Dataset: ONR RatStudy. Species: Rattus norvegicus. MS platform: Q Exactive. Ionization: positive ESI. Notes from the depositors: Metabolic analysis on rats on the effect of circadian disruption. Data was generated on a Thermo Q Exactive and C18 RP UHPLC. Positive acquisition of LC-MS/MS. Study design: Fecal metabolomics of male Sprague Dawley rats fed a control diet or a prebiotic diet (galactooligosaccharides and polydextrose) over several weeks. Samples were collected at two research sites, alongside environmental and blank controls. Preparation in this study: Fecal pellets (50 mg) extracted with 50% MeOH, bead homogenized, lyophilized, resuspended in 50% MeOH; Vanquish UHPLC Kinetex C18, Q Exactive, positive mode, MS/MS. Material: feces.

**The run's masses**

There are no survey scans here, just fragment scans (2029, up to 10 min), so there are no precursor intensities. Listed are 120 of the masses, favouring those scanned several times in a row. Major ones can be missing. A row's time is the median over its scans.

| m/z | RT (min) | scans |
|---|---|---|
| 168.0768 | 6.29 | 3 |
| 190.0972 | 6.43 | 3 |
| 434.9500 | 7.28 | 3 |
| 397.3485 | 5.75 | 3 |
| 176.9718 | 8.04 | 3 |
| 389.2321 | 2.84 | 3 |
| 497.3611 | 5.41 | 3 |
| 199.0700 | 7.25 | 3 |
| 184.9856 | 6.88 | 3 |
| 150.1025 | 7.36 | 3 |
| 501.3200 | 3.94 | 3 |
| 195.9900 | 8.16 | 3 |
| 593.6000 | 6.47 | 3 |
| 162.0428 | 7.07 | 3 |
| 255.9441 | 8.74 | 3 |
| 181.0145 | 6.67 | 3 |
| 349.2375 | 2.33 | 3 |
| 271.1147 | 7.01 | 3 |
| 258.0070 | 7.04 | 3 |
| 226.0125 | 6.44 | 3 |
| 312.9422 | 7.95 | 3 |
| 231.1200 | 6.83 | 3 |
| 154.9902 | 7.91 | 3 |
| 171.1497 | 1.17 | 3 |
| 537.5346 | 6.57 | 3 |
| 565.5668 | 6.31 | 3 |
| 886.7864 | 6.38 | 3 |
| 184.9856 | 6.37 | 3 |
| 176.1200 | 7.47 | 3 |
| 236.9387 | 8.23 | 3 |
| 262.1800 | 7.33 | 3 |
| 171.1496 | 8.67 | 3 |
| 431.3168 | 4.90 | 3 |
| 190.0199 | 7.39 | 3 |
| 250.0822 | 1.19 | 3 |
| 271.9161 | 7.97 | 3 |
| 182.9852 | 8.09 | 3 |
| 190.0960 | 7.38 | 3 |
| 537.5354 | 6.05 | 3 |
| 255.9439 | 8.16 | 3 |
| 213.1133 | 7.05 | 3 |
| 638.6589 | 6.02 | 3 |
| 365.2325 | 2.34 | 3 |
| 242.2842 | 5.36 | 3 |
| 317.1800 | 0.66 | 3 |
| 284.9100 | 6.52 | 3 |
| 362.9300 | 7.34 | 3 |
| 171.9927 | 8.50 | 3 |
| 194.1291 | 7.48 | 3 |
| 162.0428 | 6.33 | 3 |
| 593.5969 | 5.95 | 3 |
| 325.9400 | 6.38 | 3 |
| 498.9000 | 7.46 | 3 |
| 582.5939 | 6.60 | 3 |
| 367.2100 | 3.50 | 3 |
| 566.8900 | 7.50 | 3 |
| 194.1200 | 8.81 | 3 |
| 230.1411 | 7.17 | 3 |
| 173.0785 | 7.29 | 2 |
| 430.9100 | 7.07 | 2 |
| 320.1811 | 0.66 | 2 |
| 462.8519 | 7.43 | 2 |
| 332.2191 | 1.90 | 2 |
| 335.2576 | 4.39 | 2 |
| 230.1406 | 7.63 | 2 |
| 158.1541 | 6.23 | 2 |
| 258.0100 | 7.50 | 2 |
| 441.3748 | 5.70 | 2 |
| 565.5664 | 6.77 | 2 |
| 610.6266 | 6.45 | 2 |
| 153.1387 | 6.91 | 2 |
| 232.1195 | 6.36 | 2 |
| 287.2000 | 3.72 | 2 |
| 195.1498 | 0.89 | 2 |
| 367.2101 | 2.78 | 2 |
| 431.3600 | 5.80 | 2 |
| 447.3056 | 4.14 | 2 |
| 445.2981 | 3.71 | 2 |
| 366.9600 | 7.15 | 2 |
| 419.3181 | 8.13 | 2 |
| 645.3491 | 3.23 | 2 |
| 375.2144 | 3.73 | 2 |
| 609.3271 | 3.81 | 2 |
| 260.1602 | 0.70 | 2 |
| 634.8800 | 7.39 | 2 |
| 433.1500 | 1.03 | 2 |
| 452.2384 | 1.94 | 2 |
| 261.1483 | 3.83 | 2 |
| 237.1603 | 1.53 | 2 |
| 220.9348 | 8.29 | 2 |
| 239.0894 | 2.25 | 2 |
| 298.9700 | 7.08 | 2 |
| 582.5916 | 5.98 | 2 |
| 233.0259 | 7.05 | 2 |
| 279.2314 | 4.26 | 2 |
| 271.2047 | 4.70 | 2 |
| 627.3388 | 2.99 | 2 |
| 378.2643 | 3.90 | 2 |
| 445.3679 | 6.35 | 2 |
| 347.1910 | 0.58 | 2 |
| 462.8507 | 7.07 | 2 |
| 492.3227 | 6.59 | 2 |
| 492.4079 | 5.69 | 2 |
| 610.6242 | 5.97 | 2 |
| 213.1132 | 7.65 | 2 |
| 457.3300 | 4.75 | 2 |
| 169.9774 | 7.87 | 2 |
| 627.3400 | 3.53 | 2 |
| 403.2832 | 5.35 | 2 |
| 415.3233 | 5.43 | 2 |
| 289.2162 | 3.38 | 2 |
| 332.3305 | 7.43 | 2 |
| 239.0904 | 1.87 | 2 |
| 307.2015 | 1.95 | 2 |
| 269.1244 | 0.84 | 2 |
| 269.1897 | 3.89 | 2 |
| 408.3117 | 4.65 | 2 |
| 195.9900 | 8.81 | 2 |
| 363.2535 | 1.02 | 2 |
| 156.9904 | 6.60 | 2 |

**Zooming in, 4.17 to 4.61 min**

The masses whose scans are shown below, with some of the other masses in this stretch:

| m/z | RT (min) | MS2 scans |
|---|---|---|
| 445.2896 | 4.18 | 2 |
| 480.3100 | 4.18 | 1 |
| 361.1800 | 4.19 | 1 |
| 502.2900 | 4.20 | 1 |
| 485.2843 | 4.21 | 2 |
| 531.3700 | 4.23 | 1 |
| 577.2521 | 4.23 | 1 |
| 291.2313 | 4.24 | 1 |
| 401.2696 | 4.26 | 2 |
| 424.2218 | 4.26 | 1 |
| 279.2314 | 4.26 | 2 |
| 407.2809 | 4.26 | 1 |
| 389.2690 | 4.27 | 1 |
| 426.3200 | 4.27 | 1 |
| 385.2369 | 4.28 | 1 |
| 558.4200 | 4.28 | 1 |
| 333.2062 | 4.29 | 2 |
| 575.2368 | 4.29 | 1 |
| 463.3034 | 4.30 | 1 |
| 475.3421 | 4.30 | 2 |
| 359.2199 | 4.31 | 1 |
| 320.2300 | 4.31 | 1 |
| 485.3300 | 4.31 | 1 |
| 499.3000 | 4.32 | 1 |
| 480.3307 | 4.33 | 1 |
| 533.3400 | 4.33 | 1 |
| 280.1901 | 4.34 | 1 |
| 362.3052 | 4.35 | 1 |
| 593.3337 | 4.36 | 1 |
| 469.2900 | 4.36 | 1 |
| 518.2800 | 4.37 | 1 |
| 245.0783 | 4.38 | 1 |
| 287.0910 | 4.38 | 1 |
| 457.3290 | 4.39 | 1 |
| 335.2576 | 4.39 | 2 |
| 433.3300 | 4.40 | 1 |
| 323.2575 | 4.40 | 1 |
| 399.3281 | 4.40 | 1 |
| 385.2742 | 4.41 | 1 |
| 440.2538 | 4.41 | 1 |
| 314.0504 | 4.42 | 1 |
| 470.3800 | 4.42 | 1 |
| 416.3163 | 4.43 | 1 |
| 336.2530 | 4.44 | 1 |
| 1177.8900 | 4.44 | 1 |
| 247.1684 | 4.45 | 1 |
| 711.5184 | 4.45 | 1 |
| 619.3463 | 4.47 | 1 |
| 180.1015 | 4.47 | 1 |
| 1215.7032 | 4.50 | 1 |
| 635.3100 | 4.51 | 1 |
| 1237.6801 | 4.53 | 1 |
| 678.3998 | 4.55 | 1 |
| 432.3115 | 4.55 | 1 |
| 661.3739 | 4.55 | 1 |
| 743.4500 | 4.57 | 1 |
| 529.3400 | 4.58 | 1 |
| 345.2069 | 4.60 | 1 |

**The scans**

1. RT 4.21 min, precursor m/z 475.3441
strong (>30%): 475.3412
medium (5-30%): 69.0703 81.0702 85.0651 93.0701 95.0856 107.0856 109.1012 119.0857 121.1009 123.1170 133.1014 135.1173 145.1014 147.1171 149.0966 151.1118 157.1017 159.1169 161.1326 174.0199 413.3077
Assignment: C29H47O5+; most likely C29H46O5 as [M+H]+. No structure assigned. A better scan would help confirm this. Estimated probability 0.71.
Candidates for C29H46O5 [M+H]+, with the chance of each:
- 16-Desacetylfusidic acid, CC(C)=CCCC(C(=O)O)=C1C(O)CC2(C)C1CC(O)C1C3(C)CCC(O)C(C)C3CCC12C 0.15
- other 0.85

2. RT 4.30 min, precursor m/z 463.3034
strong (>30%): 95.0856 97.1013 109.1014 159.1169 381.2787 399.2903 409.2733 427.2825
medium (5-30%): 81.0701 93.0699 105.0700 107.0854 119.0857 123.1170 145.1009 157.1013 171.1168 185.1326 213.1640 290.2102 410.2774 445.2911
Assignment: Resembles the [M+H]+ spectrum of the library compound (CC(CCC(=O)O)C1CCC2C3C(=O)C(O)C4CC(O)CCC4(C)C3CCC12C, m/z 407.2792); the precursor differs by +C3H4O. (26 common, 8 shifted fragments) That gives C27H42O6 ([M+H]+). The formula is firmer than the structure.

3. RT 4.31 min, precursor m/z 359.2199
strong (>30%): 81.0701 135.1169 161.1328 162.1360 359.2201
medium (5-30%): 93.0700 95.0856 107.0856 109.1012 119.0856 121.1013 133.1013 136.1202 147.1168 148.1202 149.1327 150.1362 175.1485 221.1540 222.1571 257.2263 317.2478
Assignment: Tentative composition C22H31O4+. A better scan would help confirm this. Estimated probability 0.79.

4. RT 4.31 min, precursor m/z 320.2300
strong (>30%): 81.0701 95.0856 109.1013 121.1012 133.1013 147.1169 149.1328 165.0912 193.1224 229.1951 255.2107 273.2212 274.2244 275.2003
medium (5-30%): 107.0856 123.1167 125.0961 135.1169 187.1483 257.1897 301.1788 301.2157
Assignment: [M+H]+ of C20H30O3; best candidate, uncertain: Steviol, C=C1CC23CCC4C(C)(C(=O)O)CCCC4(C)C2CCC1(O)C3. What was isolated is the M+1 isotope of that ion. Estimated probability 0.60.

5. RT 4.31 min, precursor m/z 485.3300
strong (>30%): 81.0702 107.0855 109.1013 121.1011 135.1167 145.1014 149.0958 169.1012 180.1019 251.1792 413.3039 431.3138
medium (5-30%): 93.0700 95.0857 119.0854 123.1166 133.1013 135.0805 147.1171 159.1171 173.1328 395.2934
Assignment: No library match. No formula scored well. Small ions: 169.1012 C13H13+, 121.1011 C9H13+, 109.1013 C8H13+, 107.0855 C8H11+, 81.0702 C6H9+.

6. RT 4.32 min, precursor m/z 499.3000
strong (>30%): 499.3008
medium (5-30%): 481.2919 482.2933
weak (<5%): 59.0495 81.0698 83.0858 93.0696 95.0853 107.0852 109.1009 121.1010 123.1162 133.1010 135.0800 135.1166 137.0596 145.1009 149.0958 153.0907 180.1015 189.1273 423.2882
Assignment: C28H44NaO6+; most likely C28H44O6 as [M+Na]+. No structure assigned. Estimated probability 0.87.

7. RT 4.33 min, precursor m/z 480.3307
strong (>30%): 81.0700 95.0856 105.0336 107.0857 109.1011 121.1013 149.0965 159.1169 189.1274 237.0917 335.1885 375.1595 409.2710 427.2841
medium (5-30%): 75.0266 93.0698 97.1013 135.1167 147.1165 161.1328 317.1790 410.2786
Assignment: Comes out with scan 2, and the two masses fit one molecule, C27H42O6, as [M+H]+ there and [M+NH4]+ here. The ion is then C27H46NO6+.

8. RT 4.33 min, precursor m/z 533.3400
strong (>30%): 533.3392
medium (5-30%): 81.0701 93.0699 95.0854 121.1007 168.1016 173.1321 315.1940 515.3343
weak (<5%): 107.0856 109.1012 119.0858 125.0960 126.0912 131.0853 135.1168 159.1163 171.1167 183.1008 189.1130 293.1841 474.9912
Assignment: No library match. Candidate ion formulas, none certain: C30H49N2O4S+ 0.15. Small ions: 171.1167 C13H15+, 109.1012 C8H13+, 95.0854 C7H11+, 93.0699 C7H9+, 81.0701 C6H9+.

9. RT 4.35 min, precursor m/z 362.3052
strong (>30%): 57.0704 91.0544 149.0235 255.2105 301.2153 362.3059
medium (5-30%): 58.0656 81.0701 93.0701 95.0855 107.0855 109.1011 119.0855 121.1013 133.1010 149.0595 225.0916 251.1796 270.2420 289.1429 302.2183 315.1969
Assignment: Composition C23H40NO2+; not identified further. Estimated probability 0.99.

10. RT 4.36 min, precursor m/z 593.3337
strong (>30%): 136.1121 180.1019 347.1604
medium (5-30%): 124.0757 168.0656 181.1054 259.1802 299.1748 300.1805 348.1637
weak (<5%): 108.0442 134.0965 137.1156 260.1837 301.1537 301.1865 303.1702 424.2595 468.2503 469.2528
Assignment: [M+H]+ of C33H44N4O6; best candidate, uncertain: Urobilinogen, CCC1=C(C)C(Cc2[nH]c(Cc3[nH]c(CC4NC(=O)C(C)=C4CC)c(C)c3CCC(=O)O)c(CCC(=O)O)c2C)NC1=O. Estimated probability 0.61. Likely class: Tetrapyrroles and derivatives.
Candidates for C33H44N4O6 [M+H]+, with the chance of each:
- Urobilinogen, CCC1=C(C)C(Cc2[nH]c(Cc3[nH]c(CC4NC(=O)C(C)=C4CC)c(C)c3CCC(=O)O)c(CCC(=O)O)c2C)NC1=O 0.61
- CCC1=C(C)C(Cc2[nH]c(Cc3[nH]c(CC4NC(=O)C(CC)=C4C)c(C)c3CCC(=O)O)c(CCC(=O)O)c2C)NC1=O 0.08
- other 0.31

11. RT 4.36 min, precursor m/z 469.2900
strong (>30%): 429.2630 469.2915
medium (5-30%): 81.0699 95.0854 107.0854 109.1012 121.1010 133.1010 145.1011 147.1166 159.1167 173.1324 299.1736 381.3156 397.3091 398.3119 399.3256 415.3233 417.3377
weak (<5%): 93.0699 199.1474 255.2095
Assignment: Tentative composition C27H42NaO5+. Another ion of the same compound would help confirm this. Estimated probability 0.76.

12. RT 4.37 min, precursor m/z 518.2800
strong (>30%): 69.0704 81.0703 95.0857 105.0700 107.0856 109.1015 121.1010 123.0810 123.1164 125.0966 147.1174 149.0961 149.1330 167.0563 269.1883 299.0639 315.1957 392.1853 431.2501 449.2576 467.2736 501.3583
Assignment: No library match. No formula scored well. Small ions: 121.1010 C9H13+, 109.1015 C8H13+, 107.0856 C8H11+, 95.0857 C7H11+, 81.0703 C6H9+.

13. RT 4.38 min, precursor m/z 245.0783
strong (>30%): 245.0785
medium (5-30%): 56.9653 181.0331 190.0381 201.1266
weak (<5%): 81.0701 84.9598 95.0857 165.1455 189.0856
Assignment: Tentative composition C12H14NaO4+.

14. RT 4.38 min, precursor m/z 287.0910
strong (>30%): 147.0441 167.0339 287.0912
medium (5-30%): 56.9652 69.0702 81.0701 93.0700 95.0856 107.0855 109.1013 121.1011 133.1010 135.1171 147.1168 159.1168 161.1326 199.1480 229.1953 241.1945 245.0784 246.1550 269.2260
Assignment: Likely Sakuranetin, COc1cc(O)c2c(c1)OC(c1ccc(O)cc1)CC2=O or a close isomer (C16H14O5, [M+H]+).

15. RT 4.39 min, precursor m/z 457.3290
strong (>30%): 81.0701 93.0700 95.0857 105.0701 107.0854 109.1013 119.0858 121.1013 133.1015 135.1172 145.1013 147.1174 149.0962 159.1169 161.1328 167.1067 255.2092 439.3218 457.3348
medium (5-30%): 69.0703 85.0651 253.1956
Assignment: Tentative composition C29H45O4+. Another ion of the same compound would help confirm this. Estimated probability 0.82.

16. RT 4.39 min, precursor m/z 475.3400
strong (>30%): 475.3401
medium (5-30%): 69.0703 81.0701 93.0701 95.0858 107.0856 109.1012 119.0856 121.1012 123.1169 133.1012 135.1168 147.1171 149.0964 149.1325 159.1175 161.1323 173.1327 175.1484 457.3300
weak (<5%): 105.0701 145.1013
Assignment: Tentative composition C29H47O5+. Estimated probability 0.76.

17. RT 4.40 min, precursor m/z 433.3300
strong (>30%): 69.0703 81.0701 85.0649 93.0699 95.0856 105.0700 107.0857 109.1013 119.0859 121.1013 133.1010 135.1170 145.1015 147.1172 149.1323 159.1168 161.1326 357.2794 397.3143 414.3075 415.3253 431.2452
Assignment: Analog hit: Deoxycholic acid | CC(CCC(=O)O)C1CCC2C3CCC4CC(O)CCC4(C)C3CC(O)C12C | [M+H-H2O]+ | delta +58.0419 | +C3H6O. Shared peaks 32, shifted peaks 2. That gives C27H45O4+. Treat the relationship as a lead only.

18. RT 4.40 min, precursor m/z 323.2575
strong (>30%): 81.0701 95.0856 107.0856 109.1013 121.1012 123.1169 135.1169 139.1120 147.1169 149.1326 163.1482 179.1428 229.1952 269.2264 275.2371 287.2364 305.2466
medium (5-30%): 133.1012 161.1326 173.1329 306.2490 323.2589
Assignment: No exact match. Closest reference: rosiptor, C=C1CCC2C(CN)C(C3(C)CCC(O)CC3CO)CCC12C ([M+H]+ 322.2741), shifted by +0.9840 (+O -HN). 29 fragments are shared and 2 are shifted. Formula C20H34O3, [M+H]+. The scaffold is a hypothesis.

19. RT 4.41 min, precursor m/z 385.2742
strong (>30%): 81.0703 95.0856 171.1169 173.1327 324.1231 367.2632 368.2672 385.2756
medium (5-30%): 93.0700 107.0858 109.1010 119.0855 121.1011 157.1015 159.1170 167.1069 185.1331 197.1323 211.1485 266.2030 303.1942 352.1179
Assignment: Composition C25H37O3+; not identified further. Estimated probability 1.00. Likely class: Steroids and steroid derivatives.

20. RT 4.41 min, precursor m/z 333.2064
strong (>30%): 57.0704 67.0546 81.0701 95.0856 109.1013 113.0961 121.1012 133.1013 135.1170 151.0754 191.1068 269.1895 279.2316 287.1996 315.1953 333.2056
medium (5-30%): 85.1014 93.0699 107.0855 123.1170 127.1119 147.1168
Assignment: Composition C20H29O4+; not identified further. A better scan would help confirm this. Estimated probability 0.98.

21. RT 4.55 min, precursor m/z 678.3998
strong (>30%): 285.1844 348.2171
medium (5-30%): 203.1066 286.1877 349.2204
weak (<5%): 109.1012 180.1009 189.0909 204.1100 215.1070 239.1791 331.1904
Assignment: Tentative composition C40H56NO8+. Another ion of the same compound would help confirm this. Estimated probability 0.76.

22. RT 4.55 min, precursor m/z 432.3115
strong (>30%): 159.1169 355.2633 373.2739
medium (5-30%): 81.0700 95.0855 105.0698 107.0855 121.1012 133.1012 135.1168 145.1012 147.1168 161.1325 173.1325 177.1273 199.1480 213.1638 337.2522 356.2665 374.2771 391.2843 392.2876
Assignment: Composition C26H42NO4+; not identified further. Another ion of the same compound would help confirm this. Estimated probability 0.90.

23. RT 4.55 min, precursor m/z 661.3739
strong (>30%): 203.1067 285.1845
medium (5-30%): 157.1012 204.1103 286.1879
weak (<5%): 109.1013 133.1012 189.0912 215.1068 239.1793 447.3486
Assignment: Tentative composition C40H53O8+. Estimated probability 0.59.
Candidates for C20H26O4 [2M+H]+, with the chance of each:
- CC(C(=O)O)c1ccc2c(c1)CCC1C(C)(C(=O)O)CCCC21C 0.26
- other 0.74

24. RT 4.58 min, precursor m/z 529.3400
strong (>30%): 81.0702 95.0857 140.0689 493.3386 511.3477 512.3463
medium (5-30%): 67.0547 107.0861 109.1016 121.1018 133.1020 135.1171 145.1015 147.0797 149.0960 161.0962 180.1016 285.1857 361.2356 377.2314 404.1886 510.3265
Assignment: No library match. No formula scored well. Small ions: 145.1015 C11H13+, 121.1018 C9H13+, 109.1016 C8H13+, 95.0857 C7H11+, 81.0702 C6H9+.

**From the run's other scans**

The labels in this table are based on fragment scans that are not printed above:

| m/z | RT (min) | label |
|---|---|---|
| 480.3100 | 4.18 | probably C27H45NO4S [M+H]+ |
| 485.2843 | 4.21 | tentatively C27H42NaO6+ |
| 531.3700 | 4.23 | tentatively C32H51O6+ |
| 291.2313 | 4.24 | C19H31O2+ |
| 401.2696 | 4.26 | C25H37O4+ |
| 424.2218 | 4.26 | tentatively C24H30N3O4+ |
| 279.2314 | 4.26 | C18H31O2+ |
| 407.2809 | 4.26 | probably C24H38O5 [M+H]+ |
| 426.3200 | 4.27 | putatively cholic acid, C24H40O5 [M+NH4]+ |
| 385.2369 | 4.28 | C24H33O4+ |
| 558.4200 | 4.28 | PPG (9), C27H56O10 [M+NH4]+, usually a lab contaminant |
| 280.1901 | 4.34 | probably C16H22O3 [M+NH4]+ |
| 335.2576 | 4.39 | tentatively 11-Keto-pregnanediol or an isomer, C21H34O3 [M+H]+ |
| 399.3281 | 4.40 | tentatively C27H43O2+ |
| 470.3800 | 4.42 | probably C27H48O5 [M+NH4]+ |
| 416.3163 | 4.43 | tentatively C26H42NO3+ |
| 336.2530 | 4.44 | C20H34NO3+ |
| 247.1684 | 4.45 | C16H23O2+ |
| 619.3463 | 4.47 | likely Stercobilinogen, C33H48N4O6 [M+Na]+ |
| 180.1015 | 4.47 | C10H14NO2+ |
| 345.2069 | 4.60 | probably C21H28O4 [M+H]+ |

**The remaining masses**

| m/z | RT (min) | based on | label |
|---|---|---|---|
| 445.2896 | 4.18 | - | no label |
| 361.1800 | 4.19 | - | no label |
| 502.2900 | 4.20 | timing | probably [M+Na]+ of the molecule that gives 480.3100 (C27H45NO4S) |
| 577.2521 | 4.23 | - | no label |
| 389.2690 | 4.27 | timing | probably [M+H-H2O]+ of the molecule that gives 407.2809 (C24H38O5) |
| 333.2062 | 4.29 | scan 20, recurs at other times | probably C20H29O4+ (perhaps background, or a peak's tail) |
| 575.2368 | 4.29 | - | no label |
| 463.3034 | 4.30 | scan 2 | probably C27H42O6 [M+H]+ |
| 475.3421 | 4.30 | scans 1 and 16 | probably C29H46O5 [M+H]+ |
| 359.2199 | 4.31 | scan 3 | tentatively C22H31O4+ |
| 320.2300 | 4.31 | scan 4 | perhaps an isotope peak of C20H31O3+ |
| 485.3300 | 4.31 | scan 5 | no label |
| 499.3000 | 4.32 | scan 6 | probably C28H44O6 [M+Na]+ |
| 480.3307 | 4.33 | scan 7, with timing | probably [M+NH4]+ of the molecule that gives 463.3034 (C27H42O6) |
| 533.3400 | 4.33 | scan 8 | no label |
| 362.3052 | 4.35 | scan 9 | C23H40NO2+ |
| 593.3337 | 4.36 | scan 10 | tentatively Urobilinogen, C33H44N4O6 [M+H]+ |
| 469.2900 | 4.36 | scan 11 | tentatively C27H42NaO5+ |
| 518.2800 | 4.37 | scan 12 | no label |
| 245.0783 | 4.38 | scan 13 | tentatively C12H14NaO4+ |
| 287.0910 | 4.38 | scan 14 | likely Sakuranetin or an isomer, C16H14O5 [M+H]+ |
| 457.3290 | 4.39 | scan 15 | tentatively C29H45O4+ |
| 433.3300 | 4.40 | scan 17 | C27H45O4+ |
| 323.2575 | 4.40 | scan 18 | probably C20H34O3 [M+H]+ |
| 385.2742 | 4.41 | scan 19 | C25H37O3+ |
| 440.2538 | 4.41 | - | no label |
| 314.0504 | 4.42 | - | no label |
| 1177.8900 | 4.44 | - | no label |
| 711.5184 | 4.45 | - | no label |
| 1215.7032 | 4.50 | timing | probably [2M+Na]+ of the molecule that gives 619.3463 (likely Stercobilinogen) |
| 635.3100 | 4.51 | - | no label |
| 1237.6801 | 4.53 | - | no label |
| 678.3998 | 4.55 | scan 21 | tentatively C40H56NO8+ |
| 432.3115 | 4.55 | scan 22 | probably C26H42NO4+ |
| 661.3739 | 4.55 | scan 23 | tentatively C40H53O8+ |
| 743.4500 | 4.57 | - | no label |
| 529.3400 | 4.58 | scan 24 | no label |

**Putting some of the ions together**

- At 4.18 min, 2 masses probably come from one molecule, C27H45NO4S: 480.3100 [M+H]+ and 502.2900 [M+Na]+.
- At 4.26 min, 2 masses probably come from one molecule, C24H38O5: 407.2809 [M+H]+ and 389.2690 [M+H-H2O]+.
- At 4.30 min, 2 masses probably come from one molecule, C27H42O6: 463.3034 [M+H]+ and 480.3307 [M+NH4]+.
- At 4.47 min, 2 masses probably come from one molecule, likely Stercobilinogen (C33H48N4O6): 619.3463 [M+Na]+ and 1215.7032 [2M+Na]+.